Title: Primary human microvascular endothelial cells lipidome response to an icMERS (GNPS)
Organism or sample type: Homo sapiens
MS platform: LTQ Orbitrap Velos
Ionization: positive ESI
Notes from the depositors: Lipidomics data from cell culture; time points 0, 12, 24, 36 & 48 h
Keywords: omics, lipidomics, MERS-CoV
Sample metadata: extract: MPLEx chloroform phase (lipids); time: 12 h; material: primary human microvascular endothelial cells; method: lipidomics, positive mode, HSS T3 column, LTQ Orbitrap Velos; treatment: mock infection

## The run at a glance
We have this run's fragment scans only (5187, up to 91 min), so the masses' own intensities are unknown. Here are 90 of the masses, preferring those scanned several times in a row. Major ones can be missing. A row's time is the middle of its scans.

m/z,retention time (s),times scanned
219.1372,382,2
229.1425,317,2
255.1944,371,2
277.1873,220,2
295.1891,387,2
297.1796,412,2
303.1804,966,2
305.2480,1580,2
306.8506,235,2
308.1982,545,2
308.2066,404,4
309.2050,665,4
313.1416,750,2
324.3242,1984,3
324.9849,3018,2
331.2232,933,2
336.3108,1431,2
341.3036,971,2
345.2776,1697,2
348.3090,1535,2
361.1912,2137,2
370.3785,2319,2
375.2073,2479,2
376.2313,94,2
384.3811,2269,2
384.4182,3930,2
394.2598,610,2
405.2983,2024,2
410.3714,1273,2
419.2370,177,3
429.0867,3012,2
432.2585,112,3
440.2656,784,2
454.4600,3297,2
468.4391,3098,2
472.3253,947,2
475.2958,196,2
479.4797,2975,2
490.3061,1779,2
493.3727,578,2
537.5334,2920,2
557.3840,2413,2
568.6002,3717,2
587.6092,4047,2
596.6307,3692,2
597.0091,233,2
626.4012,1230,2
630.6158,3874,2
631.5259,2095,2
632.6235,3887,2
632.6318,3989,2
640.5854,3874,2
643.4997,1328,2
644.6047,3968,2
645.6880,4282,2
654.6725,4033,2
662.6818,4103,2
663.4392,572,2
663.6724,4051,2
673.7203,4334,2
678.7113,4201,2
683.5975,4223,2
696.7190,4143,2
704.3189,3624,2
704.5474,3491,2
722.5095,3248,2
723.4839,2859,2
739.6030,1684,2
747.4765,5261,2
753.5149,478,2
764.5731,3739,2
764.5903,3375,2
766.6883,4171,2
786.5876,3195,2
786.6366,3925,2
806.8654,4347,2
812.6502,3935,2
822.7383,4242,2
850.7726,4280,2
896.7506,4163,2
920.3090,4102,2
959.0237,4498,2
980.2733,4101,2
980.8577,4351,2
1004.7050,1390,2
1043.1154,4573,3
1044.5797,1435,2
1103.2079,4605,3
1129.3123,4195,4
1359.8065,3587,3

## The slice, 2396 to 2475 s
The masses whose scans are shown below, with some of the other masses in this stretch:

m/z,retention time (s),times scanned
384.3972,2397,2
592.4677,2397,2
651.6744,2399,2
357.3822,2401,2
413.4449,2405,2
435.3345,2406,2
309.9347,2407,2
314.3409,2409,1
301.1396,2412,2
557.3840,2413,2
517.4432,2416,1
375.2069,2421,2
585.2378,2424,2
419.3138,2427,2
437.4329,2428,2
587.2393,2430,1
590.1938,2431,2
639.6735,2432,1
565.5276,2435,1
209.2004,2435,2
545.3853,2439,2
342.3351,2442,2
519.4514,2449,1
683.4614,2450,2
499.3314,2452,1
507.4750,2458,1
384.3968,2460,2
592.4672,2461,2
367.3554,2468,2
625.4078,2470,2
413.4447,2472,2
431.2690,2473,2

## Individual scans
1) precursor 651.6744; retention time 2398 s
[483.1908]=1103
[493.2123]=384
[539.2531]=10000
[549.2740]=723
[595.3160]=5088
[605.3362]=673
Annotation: Ion formula C42H87N2O2+; adduct and structure open. This scan alone may not settle the call. Some main peaks are unassigned, so the spectrum may be mixed.

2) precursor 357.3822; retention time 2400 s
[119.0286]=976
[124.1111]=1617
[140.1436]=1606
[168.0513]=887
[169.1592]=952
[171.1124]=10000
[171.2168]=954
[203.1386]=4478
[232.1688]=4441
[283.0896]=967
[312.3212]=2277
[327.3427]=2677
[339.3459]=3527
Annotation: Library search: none. No formula scored well. Small ions: 140.1436 C9H18N+, 124.1111 C8H14N+.

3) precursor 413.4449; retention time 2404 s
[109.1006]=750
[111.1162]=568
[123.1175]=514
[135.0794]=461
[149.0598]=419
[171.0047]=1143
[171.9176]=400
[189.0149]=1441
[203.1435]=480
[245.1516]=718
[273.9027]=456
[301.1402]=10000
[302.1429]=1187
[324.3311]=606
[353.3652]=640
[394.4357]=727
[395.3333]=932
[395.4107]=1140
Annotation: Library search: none. No formula scored well. Small ions: 111.1162 C8H15+, 109.1006 C8H13+.

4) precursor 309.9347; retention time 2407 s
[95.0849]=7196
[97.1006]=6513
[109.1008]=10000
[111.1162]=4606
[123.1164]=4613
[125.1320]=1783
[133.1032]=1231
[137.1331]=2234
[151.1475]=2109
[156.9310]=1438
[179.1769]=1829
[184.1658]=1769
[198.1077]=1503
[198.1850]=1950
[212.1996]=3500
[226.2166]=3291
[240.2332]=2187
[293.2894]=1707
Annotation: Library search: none. No formula scored well. Small ions: 109.1008 C8H13+, 97.1006 C7H13+, 95.0849 C7H11+.

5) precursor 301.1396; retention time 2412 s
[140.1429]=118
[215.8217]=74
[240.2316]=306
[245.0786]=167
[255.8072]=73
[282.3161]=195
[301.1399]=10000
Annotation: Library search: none. No formula scored well. Neutral losses: C4H8 to 245.0786. Small ions: 140.1429 C9H18N+.

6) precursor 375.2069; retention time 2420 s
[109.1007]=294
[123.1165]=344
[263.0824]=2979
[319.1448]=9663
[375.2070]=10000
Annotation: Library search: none. Ranked ion formulas (unconfirmed): C23H32ClO2+, score 0.29. Neutral losses: C4H8 to 319.1448.

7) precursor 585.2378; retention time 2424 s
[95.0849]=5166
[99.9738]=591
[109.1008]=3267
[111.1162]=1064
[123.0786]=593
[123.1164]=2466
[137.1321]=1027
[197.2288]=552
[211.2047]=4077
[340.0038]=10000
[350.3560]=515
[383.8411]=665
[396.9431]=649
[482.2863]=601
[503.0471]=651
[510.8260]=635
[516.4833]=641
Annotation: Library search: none. Ranked ion formulas (unconfirmed): C26H41N4O7S2+, score 0.10. Small ions: 137.1321 C10H17+, 123.1164 C9H15+, 111.1162 C8H15+, 109.1008 C8H13+, 95.0849 C7H11+.

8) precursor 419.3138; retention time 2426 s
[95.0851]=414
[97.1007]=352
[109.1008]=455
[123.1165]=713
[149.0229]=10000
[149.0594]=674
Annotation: Tentatively Diisononyl phthalate, CC(C)CCCCCCOC(=O)c1ccccc1C(=O)OCCCCCCC(C)C or a related isomer (C26H42O4, [M+H]+). (p = 0.59). Class: Benzene and substituted derivatives.
Assigned peaks: 95.0851 C7H11+; 109.1008 C8H13+; 123.1165 C9H15+; 149.0229 C8H5O3+; 149.0594 C9H9O2+

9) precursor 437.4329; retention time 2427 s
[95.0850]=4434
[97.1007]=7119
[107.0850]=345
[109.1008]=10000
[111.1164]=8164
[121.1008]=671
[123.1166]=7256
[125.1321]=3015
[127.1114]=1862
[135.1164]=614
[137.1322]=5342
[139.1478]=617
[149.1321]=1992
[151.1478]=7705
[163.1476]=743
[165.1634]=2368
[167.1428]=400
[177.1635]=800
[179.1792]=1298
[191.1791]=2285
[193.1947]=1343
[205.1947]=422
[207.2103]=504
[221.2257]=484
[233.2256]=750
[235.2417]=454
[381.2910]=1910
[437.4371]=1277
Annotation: C29H57O2+; most likely C29H56O2 as [M+H]+. No structure assigned. (p = 0.86).
Assigned peaks: 95.0850 C7H11+; 97.1007 C7H13+; 109.1008 C8H13+; 111.1164 C8H15+; 121.1008 C9H13+; 123.1166 C9H15+; 125.1321 C9H17+; 127.1114 C8H15O+; 135.1164 C10H15+; 137.1322 C10H17+; 139.1478 C10H19+; 149.1321 C11H17+; 151.1478 C11H19+; 163.1476 C12H19+; 165.1634 C12H21+; 167.1428 C11H19O+; 177.1635 C13H21+; 179.1792 C13H23+; 191.1791 C14H23+; 193.1947 C14H25+; 205.1947 C15H25+; 207.2103 C15H27+; 221.2257 C16H29+; 233.2256 C17H29+; 235.2417 C17H31+; 437.4371 C29H57O2+ precursor

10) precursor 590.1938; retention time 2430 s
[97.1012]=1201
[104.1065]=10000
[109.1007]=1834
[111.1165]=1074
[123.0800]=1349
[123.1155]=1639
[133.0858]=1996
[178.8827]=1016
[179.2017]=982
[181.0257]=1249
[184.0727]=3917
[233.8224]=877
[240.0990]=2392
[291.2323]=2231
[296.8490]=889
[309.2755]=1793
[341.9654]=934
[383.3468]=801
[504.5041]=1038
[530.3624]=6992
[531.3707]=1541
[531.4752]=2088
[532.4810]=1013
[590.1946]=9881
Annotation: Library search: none. No formula scored well. Small ions: 133.0858 C6H13O3+, 123.0800 C8H11O+, 111.1165 C8H15+, 109.1007 C8H13+, 104.1065 C5H14NO+, 97.1012 C7H13+. Often a marker: 133.0858 (polyethylene glycol unit), 104.1065 (choline); isomers are possible.

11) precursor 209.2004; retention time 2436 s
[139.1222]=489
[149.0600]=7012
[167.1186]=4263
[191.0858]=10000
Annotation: Ion formula C13H25N2+; adduct and structure open. This scan alone may not settle the call. Some main peaks are unassigned, so the spectrum may be mixed.

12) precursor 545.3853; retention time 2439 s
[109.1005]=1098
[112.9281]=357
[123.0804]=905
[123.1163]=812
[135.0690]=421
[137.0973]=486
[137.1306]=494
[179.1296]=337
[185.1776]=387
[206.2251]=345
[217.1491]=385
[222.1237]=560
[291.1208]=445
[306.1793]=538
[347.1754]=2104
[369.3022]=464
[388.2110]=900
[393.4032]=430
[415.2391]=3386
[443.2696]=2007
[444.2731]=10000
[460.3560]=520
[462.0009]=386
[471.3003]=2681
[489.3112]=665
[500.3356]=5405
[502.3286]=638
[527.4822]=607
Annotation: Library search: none. No formula scored well. Small ions: 123.1163 C9H15+, 123.0804 C8H11O+, 109.1005 C8H13+.

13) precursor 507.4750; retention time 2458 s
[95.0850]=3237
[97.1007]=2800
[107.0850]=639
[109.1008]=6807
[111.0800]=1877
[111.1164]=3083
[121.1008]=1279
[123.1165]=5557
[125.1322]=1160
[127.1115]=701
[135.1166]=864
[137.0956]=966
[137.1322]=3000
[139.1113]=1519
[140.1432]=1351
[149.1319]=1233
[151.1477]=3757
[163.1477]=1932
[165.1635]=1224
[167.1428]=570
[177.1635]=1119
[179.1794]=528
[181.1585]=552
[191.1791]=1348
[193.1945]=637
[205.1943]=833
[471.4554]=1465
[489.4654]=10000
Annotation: Ion formula C33H63O3+; adduct and structure open. (p = 0.98).
Assigned peaks: 95.0850 C7H11+; 97.1007 C7H13+; 107.0850 C8H11+; 109.1008 C8H13+; 111.0800 C7H11O+; 111.1164 C8H15+; 121.1008 C9H13+; 123.1165 C9H15+; 125.1322 C9H17+; 127.1115 C8H15O+; 135.1166 C10H15+; 137.0956 C9H13O+; 137.1322 C10H17+; 139.1113 C9H15O+; 149.1319 C11H17+; 151.1477 C11H19+; 163.1477 C12H19+; 165.1635 C12H21+; 167.1428 C11H19O+; 177.1635 C13H21+; 179.1794 C13H23+; 181.1585 C12H21O+; 191.1791 C14H23+; 193.1945 C14H25+; 205.1943 C15H25+; 471.4554 C33H59O+; 489.4654 C33H61O2+

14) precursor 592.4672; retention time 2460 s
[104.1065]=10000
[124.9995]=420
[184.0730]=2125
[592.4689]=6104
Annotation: Lipid LPC O-24:1 (C32H66NO6P, [M+H]+); chains and positions are not fixed. (p = 0.94).
Assigned peaks: 104.1065 C5H14NO+; 124.9995 C2H6O4P+; 184.0730 C5H15NO4P+; 592.4689 C32H67NO6P+ precursor

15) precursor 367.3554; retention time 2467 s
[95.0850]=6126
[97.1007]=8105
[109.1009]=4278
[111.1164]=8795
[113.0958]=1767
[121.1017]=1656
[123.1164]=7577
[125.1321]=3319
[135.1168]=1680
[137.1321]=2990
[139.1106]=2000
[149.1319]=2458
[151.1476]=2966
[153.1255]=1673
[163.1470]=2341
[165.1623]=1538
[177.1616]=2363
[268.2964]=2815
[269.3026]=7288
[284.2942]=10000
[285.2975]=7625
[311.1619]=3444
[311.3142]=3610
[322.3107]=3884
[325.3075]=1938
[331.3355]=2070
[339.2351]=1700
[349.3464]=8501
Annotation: C24H47O2+; most likely C24H46O2 as [M+H]+. No structure assigned. (p = 0.73).
Assigned peaks: 95.0850 C7H11+; 97.1007 C7H13+; 109.1009 C8H13+; 111.1164 C8H15+; 113.0958 C7H13O+; 121.1017 C9H13+; 123.1164 C9H15+; 125.1321 C9H17+; 135.1168 C10H15+; 137.1321 C10H17+; 139.1106 C9H15O+; 149.1319 C11H17+; 151.1476 C11H19+; 163.1470 C12H19+; 165.1623 C12H21+; 325.3075 C21H41O2+; 331.3355 C24H43+; 349.3464 C24H45O+

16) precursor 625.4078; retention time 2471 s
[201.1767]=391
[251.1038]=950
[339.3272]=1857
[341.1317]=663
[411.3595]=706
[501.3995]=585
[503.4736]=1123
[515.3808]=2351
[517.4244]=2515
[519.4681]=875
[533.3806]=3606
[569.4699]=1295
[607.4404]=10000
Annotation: Ion formula probably C38H57O7+. This ion alone may not settle the call. Some main peaks are unassigned, so the spectrum may be mixed.

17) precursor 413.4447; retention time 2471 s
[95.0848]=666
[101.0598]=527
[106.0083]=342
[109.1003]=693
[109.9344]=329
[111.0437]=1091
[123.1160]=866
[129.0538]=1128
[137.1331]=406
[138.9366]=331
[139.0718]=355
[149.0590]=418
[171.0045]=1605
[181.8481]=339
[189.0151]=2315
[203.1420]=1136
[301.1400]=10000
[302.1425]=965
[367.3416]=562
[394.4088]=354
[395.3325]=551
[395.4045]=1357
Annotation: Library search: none. No formula scored well. Small ions: 123.1160 C9H15+, 111.0437 C6H7O2+, 109.1003 C8H13+, 101.0598 C5H9O2+, 95.0848 C7H11+.

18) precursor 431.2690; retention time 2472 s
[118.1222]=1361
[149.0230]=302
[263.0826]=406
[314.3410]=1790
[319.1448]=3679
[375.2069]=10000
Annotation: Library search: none. No formula scored well. Neutral losses: C4H8 to 375.2069. Small ions: 118.1222 C6H16NO+.

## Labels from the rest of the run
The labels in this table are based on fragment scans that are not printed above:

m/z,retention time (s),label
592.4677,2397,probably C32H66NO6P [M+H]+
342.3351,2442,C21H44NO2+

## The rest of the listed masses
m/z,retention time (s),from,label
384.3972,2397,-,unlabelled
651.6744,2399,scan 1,probably C42H87N2O2+ (the spectrum may be mixed)
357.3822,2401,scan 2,unlabelled
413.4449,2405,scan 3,unlabelled
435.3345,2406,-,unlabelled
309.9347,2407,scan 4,unlabelled
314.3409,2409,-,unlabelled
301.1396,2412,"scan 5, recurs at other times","unlabelled (perhaps background, or a peak's tail)"
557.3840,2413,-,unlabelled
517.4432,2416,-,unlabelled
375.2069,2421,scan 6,unlabelled
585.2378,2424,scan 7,unlabelled
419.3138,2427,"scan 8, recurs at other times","tentatively Diisononyl phthalate or an isomer, C26H42O4 [M+H]+, usually a lab contaminant (perhaps background, or a peak's tail)"
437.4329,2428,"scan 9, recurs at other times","probably C29H56O2 [M+H]+ (perhaps background, or a peak's tail)"
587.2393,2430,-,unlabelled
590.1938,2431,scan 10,unlabelled
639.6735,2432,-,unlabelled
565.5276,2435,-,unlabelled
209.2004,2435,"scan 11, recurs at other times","probably C13H25N2+ (the spectrum may be mixed) (perhaps background, or a peak's tail)"
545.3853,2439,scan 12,unlabelled
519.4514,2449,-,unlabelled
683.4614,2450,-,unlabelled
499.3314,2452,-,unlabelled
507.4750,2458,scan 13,C33H63O3+
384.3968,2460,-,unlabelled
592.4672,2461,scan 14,"LPC O-24:1, C32H66NO6P [M+H]+"
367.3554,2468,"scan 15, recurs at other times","probably C24H46O2 [M+H]+ (perhaps background, or a peak's tail)"
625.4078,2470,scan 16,tentatively C38H57O7+ (the spectrum may be mixed)
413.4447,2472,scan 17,unlabelled
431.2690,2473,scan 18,unlabelled